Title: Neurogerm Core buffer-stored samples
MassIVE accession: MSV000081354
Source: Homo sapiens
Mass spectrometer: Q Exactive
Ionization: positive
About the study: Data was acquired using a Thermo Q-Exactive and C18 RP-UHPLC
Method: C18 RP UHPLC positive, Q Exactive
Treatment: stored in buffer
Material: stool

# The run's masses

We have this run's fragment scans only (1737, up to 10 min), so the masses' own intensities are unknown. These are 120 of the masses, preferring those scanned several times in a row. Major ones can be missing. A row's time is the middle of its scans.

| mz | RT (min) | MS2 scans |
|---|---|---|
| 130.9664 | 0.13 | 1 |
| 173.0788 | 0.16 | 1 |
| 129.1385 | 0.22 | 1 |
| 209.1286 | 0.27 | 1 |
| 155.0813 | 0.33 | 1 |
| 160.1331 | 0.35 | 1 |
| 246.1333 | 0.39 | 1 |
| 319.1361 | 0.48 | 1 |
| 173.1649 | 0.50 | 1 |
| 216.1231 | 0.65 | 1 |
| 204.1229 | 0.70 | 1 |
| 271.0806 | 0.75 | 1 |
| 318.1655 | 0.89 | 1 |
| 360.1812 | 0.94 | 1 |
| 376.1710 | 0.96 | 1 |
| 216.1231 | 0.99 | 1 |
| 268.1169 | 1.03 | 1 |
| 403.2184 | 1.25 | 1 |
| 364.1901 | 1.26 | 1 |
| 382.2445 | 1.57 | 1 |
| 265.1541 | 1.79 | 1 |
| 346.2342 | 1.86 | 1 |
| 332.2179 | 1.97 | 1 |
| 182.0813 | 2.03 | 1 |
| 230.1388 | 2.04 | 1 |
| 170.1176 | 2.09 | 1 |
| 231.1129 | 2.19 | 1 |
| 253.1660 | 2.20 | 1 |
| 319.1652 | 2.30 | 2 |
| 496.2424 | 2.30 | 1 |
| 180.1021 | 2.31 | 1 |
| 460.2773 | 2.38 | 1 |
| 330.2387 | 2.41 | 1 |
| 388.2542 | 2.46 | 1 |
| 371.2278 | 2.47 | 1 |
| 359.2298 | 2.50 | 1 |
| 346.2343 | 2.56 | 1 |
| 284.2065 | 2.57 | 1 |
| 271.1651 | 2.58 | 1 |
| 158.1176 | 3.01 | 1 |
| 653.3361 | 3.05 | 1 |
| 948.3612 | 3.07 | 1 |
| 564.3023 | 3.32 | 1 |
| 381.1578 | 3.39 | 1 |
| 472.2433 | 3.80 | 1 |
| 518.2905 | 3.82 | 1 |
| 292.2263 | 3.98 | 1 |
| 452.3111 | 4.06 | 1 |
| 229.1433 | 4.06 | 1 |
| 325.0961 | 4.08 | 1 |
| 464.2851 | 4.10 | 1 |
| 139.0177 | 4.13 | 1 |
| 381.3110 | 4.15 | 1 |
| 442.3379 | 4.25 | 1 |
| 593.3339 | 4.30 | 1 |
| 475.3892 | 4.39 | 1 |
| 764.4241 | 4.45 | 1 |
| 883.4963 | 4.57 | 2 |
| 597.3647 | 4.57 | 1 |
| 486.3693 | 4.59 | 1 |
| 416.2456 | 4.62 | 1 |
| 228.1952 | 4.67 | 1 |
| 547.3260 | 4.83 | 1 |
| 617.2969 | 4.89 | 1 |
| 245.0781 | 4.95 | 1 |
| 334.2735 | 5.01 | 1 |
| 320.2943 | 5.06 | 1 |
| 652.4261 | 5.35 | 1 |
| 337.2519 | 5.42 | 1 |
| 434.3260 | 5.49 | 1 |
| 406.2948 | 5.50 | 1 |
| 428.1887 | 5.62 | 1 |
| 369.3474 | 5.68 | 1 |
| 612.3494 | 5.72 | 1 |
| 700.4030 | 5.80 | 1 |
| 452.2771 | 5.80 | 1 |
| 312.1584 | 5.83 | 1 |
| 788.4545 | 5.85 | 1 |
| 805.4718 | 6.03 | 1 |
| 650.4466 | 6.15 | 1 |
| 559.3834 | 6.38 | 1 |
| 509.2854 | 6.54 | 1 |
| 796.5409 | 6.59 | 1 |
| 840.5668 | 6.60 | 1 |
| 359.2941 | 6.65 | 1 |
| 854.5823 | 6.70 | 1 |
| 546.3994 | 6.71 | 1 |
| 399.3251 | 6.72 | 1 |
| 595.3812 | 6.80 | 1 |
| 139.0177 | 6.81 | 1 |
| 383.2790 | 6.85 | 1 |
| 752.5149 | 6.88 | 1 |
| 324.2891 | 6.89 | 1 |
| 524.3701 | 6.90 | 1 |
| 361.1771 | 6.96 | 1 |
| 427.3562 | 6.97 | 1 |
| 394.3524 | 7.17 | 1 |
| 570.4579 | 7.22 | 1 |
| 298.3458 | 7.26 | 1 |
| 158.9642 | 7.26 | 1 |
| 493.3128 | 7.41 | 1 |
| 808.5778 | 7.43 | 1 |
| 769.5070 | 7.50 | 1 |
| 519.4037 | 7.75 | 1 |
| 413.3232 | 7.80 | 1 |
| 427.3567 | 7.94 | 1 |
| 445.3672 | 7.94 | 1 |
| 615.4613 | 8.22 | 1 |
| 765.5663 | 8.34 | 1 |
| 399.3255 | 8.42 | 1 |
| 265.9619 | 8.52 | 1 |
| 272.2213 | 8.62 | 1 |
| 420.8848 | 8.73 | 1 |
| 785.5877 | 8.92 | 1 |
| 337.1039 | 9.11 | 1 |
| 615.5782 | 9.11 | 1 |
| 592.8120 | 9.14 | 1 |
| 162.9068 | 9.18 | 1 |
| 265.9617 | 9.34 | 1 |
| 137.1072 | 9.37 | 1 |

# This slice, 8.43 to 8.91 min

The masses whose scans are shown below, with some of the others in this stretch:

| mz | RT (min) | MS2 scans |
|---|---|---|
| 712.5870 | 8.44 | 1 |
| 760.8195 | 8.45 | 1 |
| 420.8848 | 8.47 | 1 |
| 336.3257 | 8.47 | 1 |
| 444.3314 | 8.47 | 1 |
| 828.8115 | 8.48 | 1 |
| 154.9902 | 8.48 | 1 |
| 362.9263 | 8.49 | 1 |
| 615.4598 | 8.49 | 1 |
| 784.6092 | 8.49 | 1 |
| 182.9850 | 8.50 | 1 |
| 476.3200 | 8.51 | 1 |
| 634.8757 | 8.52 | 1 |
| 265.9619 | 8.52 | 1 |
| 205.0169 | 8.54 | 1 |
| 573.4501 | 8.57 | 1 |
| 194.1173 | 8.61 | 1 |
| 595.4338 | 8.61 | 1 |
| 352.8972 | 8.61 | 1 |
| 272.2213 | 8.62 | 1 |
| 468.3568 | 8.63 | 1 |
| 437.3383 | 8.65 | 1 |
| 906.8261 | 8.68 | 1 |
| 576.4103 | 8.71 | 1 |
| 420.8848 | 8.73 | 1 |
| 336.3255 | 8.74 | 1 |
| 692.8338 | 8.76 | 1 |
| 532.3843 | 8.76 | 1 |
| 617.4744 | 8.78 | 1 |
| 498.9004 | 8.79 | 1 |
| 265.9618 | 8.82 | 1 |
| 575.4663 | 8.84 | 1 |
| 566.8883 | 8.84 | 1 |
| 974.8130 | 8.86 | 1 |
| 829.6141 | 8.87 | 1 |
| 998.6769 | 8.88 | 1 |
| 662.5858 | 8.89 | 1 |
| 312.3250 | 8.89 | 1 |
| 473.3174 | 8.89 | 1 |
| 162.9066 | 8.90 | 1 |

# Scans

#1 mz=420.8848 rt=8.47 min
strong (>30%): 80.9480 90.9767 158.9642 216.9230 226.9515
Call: Likely inorganic or metal-containing ion.

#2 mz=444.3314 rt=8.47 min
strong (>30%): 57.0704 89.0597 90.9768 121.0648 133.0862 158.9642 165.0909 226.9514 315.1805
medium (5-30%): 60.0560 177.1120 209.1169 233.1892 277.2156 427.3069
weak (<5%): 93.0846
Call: Likely CC(C)(C)CC(C)(C)c1ccc(OCCOCCOCCOCCOCCO)cc1 (C24H42O6, [M+NH4]+).
Candidates for C24H42O6 [M+NH4]+, with the chance of each: CC(C)(C)CC(C)(C)c1ccc(OCCOCCOCCOCCOCCO)cc1, p=74% | not listed, p=26%
Fragment ions: 427.3069 C24H43O6+ (NH3 lost) | 315.1805 C16H27O6+ (piece *c1ccc(OCCOCCOCCOCCOCCO)cc1) | 233.1892 C16H25O+ (piece *CCOc1ccc(C(C)(C)CC(C)(C)C)cc1) | 209.1169 C12H17O3+ | 165.0909 C10H13O2+ | 121.0648 C8H9O+ | 57.0704 C4H9+ (piece *C(C)(C)C)

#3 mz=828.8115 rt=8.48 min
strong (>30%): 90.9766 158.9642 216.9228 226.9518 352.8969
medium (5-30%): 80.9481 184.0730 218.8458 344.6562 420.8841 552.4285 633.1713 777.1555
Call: Likely salt cluster ion: C11H11O22ClNa13+.

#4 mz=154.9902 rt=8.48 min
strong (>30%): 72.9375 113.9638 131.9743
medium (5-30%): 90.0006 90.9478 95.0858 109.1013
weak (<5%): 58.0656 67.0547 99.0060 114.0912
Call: Likely inorganic or metal-containing ion.

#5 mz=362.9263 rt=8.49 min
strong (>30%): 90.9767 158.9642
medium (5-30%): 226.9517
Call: Likely salt cluster ion.

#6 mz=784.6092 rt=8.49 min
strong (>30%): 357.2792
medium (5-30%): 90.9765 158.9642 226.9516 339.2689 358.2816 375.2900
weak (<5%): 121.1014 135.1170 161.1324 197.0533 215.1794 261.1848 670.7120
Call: Ion formula probably C48H82NO7+. This ion alone may not settle the call.
Fragment ions: 375.2900 C24H39O3+ | 357.2792 C24H37O2+ | 339.2689 C24H35O+ | 161.1324 C12H17+

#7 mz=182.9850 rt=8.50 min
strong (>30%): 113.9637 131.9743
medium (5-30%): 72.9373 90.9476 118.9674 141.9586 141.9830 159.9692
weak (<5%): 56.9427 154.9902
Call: Likely inorganic or metal-containing ion.

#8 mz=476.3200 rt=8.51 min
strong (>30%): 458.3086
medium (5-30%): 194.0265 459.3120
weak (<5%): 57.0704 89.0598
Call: Ion formula probably C28H46NO3S+.
Fragment ions: 458.3086 C28H44NO2S+ (H2O lost) | 194.0265 C9H8NO2S+

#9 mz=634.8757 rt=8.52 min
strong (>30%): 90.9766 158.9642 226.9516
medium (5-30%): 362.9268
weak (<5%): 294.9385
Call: Likely salt cluster ion.

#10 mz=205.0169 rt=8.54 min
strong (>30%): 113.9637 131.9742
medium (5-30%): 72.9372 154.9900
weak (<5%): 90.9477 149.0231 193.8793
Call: Likely inorganic or metal-containing ion.

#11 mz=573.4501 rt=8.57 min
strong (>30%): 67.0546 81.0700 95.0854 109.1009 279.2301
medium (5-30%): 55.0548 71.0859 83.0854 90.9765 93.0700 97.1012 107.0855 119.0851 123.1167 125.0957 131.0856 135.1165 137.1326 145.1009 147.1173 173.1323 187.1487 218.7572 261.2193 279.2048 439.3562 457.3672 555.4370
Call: By mass alone: 173.1323 C13H17+, 147.1173 C11H15+, 145.1009 C11H13+, 137.1326 C10H17+, 135.1165 C10H15+, 131.0856 C10H11+, 123.1167 C9H15+, 119.0851 C9H11+, 109.1009 C8H13+, 107.0855 C8H11+, 97.1012 C7H13+, 95.0854 C7H11+, 93.0700 C7H9+, 83.0854 C6H11+, 81.0700 C6H9+, 71.0859 C5H11+, 67.0546 C5H7+, 55.0548 C4H7+. No confident formula. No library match.

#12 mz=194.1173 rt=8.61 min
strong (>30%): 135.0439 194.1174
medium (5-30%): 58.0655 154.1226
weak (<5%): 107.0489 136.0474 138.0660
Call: Tentatively (4-carboxyphenyl)methyl-trimethylazanium, C[N+](C)(C)Cc1ccc(C(=O)O)cc1 (C11H16NO2, [M]+).
Candidates for C11H16NO2 [M]+, with the chance of each: (4-carboxyphenyl)methyl-trimethylazanium, C[N+](C)(C)Cc1ccc(C(=O)O)cc1, p=57% | (3-carboxyphenyl)methyl-trimethylazanium, C[N+](C)(C)Cc1cccc(C(=O)O)c1, p=6% | not listed, p=37%
Fragment ions: 194.1174 precursor | 135.0439 C8H7O2+ (C3H9N lost) | 58.0655 C3H8N+ (C8H8O2 lost)

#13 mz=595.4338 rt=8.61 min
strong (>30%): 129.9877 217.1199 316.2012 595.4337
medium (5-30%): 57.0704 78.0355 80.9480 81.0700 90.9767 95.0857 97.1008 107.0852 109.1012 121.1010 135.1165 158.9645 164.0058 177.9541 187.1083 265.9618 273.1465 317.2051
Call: By mass alone: 135.1165 C10H15+, 121.1010 C9H13+, 109.1012 C8H13+, 107.0852 C8H11+, 97.1008 C7H13+, 95.0857 C7H11+, 81.0700 C6H9+, 57.0704 C4H9+. No confident formula. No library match.

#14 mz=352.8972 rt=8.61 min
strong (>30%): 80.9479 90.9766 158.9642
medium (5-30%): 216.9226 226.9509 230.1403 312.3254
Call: Likely inorganic or metal-containing ion.

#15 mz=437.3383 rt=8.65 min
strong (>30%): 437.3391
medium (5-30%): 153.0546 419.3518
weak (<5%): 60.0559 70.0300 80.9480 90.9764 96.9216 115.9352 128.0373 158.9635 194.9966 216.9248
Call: The ion is C28H46NaO2+. This ion alone may not settle the call.

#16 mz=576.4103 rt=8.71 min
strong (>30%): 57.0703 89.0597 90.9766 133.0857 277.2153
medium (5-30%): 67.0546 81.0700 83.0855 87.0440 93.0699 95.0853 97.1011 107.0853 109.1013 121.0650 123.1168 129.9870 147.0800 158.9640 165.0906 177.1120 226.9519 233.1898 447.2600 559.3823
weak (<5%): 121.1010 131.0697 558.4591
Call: Tentatively CCCCCCCCc1ccc(OCCOCCOCCOCCOCCOCCOCCOCCO)cc1 or a related isomer (C30H54O9, [M+NH4]+). Likely class: Benzene and substituted derivatives.
Fragment ions: 559.3823 C30H55O9+ (NH3 lost) | 447.2600 C22H39O9+ (C8H19N lost) | 277.2153 C18H29O2+ | 233.1898 C16H25O+ | 177.1120 C8H17O4+ | 165.0906 C10H13O2+ | 147.0800 C10H11O+ | 133.0857 C6H13O3+ | 131.0697 C6H11O3+ | 123.1168 C9H15+ | 121.1010 C9H13+ | 121.0650 C8H9O+ | 109.1013 C8H13+ | 107.0853 C8H11+ | 97.1011 C7H13+ | 95.0853 C7H11+ | 93.0699 C7H9+ | 89.0597 C4H9O2+ | 87.0440 C4H7O2+ | 83.0855 C6H11+ | 81.0700 C6H9+ | 67.0546 C5H7+ | 57.0703 C4H9+

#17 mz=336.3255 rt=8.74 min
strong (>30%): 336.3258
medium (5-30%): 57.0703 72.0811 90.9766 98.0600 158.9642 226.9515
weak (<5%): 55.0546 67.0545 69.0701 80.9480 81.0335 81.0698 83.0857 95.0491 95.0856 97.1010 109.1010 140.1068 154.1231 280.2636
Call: By mass alone: 98.0600 C5H8NO+, 97.1010 C7H13+, 95.0856 C7H11+, 95.0491 C6H7O+, 83.0857 C6H11+, 81.0698 C6H9+, 81.0335 C5H5O+, 72.0811 C4H10N+, 69.0701 C5H9+, 57.0703 C4H9+, 55.0546 C4H7+. No confident formula. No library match.

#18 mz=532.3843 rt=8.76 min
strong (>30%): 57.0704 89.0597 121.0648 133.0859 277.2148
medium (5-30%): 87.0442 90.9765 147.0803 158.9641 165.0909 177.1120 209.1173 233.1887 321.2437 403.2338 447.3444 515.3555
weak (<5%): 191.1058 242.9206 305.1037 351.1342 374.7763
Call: Likely CC(C)(C)CC(C)(C)c1ccc(OCCOCCOCCOCCOCCOCCOCCO)cc1 (C28H50O8, [M+NH4]+).
Candidates for C28H50O8 [M+NH4]+, with the chance of each: CC(C)(C)CC(C)(C)c1ccc(OCCOCCOCCOCCOCCOCCOCCO)cc1, p=76% | not listed, p=24%
Fragment ions: 515.3555 C28H51O8+ (NH3 lost) | 403.2338 C20H35O8+ (piece *c1ccc(OCCOCCOCCOCCOCCOCCOCCO)cc1) | 209.1173 C12H17O3+ | 191.1058 C12H15O2+ | 165.0909 C10H13O2+ | 147.0803 C10H11O+ | 121.0648 C8H9O+ | 87.0442 C4H7O2+ | 57.0704 C4H9+ (piece *C(C)(C)C)

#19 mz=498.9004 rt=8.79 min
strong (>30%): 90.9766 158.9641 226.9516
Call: Likely salt cluster ion.

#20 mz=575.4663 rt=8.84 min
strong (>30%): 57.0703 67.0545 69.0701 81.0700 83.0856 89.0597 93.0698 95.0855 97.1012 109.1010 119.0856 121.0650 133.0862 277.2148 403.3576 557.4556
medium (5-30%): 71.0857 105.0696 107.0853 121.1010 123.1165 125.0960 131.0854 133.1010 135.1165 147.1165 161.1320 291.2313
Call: Ion formula probably C36H63O5+.
Fragment ions: 557.4556 C36H61O4+ (H2O lost) | 403.3576 C27H47O2+ (C9H16O3 lost) | 291.2313 C19H31O2+ | 161.1320 C12H17+ | 147.1165 C11H15+ | 135.1165 C10H15+ | 133.1010 C10H13+ | 131.0854 C10H11+ | 125.0960 C8H13O+ | 123.1165 C9H15+ | 121.1010 C9H13+ | 121.0650 C8H9O+ | 119.0856 C9H11+ | 109.1010 C8H13+ | 107.0853 C8H11+ | 105.0696 C8H9+ | 97.1012 C7H13+ | 95.0855 C7H11+ | 93.0698 C7H9+ | 83.0856 C6H11+ | 81.0700 C6H9+ | 71.0857 C5H11+ | 69.0701 C5H9+ | 67.0545 C5H7+ | 57.0703 C4H9+

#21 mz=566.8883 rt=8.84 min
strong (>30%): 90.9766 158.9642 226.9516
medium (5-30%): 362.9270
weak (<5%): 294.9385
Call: Likely salt cluster ion.

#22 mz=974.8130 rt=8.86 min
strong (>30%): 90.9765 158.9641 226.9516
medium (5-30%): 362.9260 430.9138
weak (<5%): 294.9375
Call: Likely salt cluster ion.

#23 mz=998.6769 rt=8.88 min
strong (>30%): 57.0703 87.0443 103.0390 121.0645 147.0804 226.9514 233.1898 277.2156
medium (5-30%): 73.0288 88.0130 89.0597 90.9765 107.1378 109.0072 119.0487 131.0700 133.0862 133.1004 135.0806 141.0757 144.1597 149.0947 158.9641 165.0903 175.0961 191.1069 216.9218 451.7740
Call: By mass alone: 135.0806 C9H11O+, 133.1004 C10H13+, 133.0862 C6H13O3+, 103.0390 C4H7O3+, 89.0597 C4H9O2+, 87.0443 C4H7O2+, 73.0288 C3H5O2+, 57.0703 C4H9+. Commonly read as 89.0597 (polyethylene glycol unit), though other structures fit. No confident formula. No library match.

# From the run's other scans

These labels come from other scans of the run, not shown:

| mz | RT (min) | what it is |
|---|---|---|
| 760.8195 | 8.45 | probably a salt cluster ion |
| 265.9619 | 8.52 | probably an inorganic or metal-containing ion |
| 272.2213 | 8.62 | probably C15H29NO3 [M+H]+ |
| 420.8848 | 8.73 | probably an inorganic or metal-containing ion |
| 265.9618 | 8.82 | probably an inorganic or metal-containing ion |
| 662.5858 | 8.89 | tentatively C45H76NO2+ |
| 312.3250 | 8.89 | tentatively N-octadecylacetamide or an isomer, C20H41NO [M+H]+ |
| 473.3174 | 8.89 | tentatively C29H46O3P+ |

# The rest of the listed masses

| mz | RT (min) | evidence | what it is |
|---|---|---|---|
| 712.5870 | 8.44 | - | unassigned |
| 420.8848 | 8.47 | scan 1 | probably an inorganic or metal-containing ion |
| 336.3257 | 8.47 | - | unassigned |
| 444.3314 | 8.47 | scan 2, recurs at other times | likely CC(C)(C)CC(C)(C)c1ccc(OCCOCCOCCOCCOCCO)cc1, C24H42O6 [M+NH4]+, usually a lab contaminant (perhaps background, or a peak's tail) |
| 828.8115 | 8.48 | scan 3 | probably a salt cluster ion |
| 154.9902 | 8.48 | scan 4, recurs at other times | probably an inorganic or metal-containing ion (perhaps background, or a peak's tail) |
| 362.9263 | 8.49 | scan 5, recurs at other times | probably a salt cluster ion (perhaps background, or a peak's tail) |
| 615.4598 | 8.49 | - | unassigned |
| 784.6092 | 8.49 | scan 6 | tentatively C48H82NO7+ |
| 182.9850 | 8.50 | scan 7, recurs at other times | probably an inorganic or metal-containing ion (perhaps background, or a peak's tail) |
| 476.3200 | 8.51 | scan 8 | tentatively C28H46NO3S+ |
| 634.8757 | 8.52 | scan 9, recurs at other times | probably a salt cluster ion (perhaps background, or a peak's tail) |
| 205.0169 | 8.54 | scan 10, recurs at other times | probably an inorganic or metal-containing ion (perhaps background, or a peak's tail) |
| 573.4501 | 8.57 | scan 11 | unassigned |
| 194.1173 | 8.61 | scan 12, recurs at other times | tentatively (4-carboxyphenyl)methyl-trimethylazanium, C11H16NO2 [M]+, usually a lab contaminant (perhaps background, or a peak's tail) |
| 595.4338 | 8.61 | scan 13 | unassigned |
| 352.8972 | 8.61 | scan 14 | probably an inorganic or metal-containing ion |
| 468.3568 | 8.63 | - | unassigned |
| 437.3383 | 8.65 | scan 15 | probably C28H46NaO2+ |
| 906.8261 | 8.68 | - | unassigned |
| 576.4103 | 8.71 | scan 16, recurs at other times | tentatively CCCCCCCCc1ccc(OCCOCCOCCOCCOCCOCCOCCOCCO)cc1 or an isomer, C30H54O9 [M+NH4]+, usually a lab contaminant (perhaps background, or a peak's tail) |
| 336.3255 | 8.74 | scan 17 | unassigned |
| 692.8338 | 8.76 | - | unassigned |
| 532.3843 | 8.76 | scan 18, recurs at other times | likely CC(C)(C)CC(C)(C)c1ccc(OCCOCCOCCOCCOCCOCCOCCO)cc1, C28H50O8 [M+NH4]+, usually a lab contaminant (perhaps background, or a peak's tail) |
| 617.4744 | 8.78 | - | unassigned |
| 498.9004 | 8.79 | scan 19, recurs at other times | probably a salt cluster ion (perhaps background, or a peak's tail) |
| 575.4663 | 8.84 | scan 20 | tentatively C36H63O5+ |
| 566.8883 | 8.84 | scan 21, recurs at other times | probably a salt cluster ion (perhaps background, or a peak's tail) |
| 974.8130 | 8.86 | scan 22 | probably a salt cluster ion |
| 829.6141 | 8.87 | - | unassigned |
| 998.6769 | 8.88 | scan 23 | unassigned |
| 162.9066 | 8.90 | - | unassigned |